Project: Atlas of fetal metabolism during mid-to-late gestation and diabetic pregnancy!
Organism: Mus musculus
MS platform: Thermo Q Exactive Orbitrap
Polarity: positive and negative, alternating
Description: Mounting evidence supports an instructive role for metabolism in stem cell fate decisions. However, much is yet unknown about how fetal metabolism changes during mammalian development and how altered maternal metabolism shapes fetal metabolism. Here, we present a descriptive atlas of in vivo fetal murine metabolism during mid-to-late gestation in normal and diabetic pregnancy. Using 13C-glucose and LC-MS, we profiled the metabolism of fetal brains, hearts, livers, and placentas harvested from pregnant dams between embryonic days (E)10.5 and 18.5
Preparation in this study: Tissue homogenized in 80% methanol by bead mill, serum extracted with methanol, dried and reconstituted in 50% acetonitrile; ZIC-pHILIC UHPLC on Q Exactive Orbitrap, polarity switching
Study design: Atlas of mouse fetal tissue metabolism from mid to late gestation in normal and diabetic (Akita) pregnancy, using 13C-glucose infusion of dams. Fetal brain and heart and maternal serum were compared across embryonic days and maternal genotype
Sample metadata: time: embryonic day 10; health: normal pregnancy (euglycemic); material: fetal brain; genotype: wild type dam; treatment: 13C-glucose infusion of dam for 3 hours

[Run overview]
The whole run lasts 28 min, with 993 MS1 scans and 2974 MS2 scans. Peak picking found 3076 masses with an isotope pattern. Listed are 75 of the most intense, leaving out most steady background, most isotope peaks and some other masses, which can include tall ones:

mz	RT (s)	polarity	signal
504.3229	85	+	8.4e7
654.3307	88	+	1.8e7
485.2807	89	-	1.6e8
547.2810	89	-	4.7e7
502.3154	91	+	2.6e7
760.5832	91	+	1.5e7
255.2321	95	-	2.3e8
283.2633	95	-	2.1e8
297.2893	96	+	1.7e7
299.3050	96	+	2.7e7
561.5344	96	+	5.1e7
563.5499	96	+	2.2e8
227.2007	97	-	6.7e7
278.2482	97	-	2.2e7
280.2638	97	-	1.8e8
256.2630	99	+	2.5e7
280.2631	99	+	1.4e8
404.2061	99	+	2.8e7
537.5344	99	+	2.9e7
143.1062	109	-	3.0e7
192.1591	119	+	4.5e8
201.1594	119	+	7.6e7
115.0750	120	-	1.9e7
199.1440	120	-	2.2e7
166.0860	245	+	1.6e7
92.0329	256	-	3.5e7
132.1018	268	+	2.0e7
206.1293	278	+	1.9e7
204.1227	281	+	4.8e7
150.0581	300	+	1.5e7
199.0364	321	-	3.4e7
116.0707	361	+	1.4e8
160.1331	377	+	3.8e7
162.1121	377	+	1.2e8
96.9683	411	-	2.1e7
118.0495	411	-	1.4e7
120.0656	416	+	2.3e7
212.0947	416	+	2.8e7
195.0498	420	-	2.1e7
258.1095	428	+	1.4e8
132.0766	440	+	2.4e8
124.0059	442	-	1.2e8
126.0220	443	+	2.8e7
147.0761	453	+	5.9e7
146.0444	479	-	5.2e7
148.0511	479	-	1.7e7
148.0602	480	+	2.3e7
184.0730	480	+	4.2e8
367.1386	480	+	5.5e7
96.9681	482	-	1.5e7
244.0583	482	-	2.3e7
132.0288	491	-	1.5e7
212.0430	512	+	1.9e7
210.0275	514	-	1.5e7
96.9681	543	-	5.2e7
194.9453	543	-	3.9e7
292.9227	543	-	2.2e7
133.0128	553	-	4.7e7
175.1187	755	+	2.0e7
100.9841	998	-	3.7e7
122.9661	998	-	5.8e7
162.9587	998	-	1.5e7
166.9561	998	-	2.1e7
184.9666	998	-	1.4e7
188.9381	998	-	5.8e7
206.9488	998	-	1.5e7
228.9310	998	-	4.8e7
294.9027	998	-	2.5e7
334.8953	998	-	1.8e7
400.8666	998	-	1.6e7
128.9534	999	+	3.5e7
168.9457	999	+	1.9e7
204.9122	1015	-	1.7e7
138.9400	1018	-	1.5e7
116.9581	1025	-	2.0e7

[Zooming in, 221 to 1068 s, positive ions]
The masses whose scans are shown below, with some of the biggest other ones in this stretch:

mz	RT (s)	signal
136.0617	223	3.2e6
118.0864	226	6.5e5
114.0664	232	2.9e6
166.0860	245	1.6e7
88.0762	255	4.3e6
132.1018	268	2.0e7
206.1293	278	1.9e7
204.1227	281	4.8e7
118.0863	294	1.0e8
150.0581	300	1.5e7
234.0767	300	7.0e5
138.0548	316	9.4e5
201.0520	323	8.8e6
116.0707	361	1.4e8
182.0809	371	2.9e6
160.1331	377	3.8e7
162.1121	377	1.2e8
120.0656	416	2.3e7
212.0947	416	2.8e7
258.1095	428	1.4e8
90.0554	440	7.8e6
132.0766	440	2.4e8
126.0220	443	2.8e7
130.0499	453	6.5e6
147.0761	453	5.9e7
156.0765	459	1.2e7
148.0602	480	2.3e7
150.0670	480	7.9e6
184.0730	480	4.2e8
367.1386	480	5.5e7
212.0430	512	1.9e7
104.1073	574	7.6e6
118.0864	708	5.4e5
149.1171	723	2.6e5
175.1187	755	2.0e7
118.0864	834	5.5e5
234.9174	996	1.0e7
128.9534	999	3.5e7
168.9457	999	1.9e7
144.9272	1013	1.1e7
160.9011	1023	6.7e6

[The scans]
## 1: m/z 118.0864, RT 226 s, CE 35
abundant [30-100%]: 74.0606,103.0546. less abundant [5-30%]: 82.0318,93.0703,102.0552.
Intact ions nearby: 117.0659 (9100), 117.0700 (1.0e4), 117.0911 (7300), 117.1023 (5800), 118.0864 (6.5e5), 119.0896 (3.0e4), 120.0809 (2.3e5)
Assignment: Composition C5H12NO2+; not identified further. Some main peaks are unassigned, so the spectrum may be mixed.

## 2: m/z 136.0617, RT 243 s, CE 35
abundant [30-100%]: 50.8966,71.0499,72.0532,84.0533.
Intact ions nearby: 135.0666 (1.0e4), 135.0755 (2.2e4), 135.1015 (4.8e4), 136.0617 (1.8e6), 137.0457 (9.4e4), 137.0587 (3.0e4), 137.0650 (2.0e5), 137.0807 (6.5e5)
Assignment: Best ion formula, uncertain: C5H6N5+. A better scan would help confirm this. Some main peaks are unassigned, so the spectrum may be mixed.

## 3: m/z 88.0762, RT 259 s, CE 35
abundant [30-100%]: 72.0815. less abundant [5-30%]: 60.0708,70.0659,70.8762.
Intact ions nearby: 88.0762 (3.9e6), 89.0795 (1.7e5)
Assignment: Ion C4H10NO+, likely [M+H]+ of C4H9NO; structure open.

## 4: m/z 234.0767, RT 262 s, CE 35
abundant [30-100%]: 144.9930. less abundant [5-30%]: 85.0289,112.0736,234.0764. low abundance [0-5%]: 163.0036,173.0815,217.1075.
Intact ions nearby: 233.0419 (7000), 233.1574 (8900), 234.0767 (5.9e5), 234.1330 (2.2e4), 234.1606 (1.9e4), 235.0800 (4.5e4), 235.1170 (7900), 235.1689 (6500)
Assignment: [M+Na]+ of C7H17NO4S; best candidate, uncertain: C[N+](C)(CCO)CCCS(=O)(=O)[O-]. Likely class: Organic sulfonic acids and derivatives.
Fragment ions: 234.0764 C7H17NNaO4S+ (precursor); 163.0036 C3H8NaO4S+ loss of C4H9N; 144.9930 C3H6NaO3S+ loss of C4H11NO; 112.0736 C4H11NNaO+; 85.0289 C4H5O2+
Chance of each structure for C7H17NO4S [M+Na]+: C[N+](C)(CCO)CCCS(=O)(=O)[O-] (57%); other (43%)

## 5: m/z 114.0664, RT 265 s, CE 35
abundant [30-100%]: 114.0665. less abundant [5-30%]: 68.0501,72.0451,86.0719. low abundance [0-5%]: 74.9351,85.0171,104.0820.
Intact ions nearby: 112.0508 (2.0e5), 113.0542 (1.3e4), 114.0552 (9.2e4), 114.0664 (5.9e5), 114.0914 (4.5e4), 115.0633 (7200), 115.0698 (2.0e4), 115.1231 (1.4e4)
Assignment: [M+H]+ of C4H7N3O; best candidate, uncertain: Creatinine, CN1CC(=O)NC1=N.
Fragment ions: 114.0665 C4H8N3O+ (precursor); 86.0719 C3H8N3+ loss of CO; 72.0451 C3H6NO+ loss of CH2N2
Chance of each structure: Creatinine, CN1CC(=O)NC1=N as [M+H]+ (59%); Creatine, CN(CC(=O)O)C(=N)N as [M+H-H2O]+ (5%); other (36%)

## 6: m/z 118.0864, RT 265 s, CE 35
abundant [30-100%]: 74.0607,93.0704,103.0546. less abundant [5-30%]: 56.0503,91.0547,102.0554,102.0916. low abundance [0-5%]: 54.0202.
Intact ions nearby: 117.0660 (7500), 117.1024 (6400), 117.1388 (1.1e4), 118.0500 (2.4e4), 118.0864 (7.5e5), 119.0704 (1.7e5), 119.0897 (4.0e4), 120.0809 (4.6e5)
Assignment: Composition C5H12NO2+; not identified further. Some main peaks are unassigned, so the spectrum may be mixed.

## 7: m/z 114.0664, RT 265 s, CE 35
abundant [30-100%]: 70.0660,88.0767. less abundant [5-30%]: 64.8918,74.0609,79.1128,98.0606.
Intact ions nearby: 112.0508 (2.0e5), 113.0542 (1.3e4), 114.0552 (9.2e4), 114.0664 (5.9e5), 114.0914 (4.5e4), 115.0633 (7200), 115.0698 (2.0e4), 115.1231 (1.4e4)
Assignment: Best ion formula, uncertain: C4H8N3O+. A better scan would help confirm this.

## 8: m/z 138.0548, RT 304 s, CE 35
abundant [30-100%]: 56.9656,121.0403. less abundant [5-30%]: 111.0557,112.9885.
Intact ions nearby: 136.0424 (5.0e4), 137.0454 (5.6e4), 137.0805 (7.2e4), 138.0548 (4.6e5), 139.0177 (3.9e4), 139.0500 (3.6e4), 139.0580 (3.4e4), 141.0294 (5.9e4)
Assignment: Composition C7H8NO2+; not identified further. A better scan would help confirm this. Some main peaks are unassigned, so the spectrum may be mixed.

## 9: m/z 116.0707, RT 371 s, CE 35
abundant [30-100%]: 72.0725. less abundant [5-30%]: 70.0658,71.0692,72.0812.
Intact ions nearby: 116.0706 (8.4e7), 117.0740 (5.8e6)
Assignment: Best ion formula, uncertain: C5H10NO2+. May be an in-source fragment. Some main peaks are unassigned, so the spectrum may be mixed.

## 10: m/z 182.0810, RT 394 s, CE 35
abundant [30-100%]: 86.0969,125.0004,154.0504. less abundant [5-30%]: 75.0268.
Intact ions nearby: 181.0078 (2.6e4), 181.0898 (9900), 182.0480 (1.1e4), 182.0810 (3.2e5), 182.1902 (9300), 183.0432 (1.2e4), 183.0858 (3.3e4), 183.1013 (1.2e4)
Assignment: Best ion formula, uncertain: C9H12NO3+.

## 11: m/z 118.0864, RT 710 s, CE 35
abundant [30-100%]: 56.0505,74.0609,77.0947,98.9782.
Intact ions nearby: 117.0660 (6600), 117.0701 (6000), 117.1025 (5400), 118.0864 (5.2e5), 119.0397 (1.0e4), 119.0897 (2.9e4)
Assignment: Best ion formula, uncertain: C5H12NO2+.
Fragment ions: 74.0609 C3H8NO+ loss of C2H4O; 56.0505 C3H6N+ loss of C2H6O2

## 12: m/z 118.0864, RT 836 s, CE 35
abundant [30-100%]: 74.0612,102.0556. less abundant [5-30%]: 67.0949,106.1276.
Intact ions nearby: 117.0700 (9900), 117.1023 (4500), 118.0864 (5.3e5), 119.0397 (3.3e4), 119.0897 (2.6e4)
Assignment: Composition C5H12NO2+; not identified further. A better scan would help confirm this.

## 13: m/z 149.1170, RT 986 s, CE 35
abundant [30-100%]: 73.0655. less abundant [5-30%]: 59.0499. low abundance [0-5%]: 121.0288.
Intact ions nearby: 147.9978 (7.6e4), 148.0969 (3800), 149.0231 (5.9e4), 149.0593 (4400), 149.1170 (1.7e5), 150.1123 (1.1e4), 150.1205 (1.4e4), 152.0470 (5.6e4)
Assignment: Ion C7H17O3+, likely [M+H]+ of C7H16O3; structure open. Likely class: Organooxygen compounds.
Fragment ions: 73.0655 C4H9O+ loss of C3H8O2; 59.0499 C3H7O+ loss of C4H10O2
Chance of each structure for C7H16O3 [M+H]+: 1-(1-methoxypropan-2-yloxy)propan-2-ol, COCC(C)OCC(C)O (21%); 2-(2-methoxypropoxy)propan-1-ol, COC(C)COC(C)CO (3%); other (76%)

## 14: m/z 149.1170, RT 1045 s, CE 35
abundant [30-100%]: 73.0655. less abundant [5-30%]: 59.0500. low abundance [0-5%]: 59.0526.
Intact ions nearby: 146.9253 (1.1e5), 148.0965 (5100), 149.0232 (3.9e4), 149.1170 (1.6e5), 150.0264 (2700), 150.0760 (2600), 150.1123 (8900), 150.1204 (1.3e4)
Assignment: Composition C7H17O3+; not identified further. Likely class: Organooxygen compounds.
Fragment ions: 73.0655 C4H9O+ loss of C3H8O2; 59.0500 C3H7O+ loss of C4H10O2

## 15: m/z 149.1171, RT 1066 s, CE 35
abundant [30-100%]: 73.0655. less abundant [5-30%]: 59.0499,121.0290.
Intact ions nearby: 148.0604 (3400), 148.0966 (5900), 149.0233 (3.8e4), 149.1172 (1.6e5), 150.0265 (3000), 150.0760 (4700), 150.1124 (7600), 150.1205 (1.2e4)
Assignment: Ion C7H17O3+, likely [M+H]+ of C7H16O3; structure open.
Fragment ions: 73.0655 C4H9O+ loss of C3H8O2; 59.0499 C3H7O+ loss of C4H10O2
Chance of each structure for C7H16O3 [M+H]+: 1-(1-methoxypropan-2-yloxy)propan-2-ol, COCC(C)OCC(C)O (21%); 2-(2-methoxypropoxy)propan-1-ol, COC(C)COC(C)CO (3%); other (76%)

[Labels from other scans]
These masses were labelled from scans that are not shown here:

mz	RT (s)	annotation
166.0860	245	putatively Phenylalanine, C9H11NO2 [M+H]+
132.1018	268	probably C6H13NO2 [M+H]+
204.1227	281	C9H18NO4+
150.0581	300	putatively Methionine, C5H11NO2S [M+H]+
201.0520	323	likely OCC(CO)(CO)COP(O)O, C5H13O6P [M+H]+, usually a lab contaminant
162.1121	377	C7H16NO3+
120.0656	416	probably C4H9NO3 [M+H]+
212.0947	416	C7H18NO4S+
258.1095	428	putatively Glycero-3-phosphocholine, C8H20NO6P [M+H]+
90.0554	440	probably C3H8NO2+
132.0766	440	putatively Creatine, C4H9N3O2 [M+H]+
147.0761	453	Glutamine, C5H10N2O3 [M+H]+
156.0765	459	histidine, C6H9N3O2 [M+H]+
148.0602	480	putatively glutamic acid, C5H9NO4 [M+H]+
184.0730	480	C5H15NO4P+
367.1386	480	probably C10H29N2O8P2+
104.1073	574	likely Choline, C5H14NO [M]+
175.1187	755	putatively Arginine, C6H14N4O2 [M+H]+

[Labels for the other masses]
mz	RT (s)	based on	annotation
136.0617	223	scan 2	tentatively C5H6N5+ (the spectrum may be mixed)
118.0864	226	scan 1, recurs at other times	probably C5H12NO2+ (the spectrum may be mixed) (perhaps background, or a peak's tail)
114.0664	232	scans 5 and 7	tentatively Creatinine, C4H7N3O [M+H]+
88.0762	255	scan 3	probably C4H9NO [M+H]+
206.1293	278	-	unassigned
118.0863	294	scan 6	probably C5H12NO2+ (the spectrum may be mixed)
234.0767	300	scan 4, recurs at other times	tentatively C[N+](C)(CCO)CCCS(=O)(=O)[O-], C7H17NO4S [M+Na]+, usually a lab contaminant (perhaps background, or a peak's tail)
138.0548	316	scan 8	probably C7H8NO2+ (the spectrum may be mixed)
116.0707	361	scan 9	tentatively C5H10NO2+ (the spectrum may be mixed)
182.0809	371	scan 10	tentatively C9H12NO3+
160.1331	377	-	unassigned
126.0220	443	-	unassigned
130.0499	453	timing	probably [M+H-NH3]+ of the molecule that gives 147.0761 (Glutamine)
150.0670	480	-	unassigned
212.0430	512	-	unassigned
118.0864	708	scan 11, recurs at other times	tentatively C5H12NO2+ (perhaps background, or a peak's tail)
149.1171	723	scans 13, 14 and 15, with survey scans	probably an isotope peak of 147.1126, and not the ion that its scan alone suggests
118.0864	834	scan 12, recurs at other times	probably C5H12NO2+ (perhaps background, or a peak's tail)
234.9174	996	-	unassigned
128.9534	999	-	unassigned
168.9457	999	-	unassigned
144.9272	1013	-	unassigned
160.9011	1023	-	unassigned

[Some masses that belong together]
- At 453 s, 2 masses probably come from one molecule, Glutamine (C5H10N2O3): 147.0761 [M+H]+ and 130.0499 [M+H-NH3]+.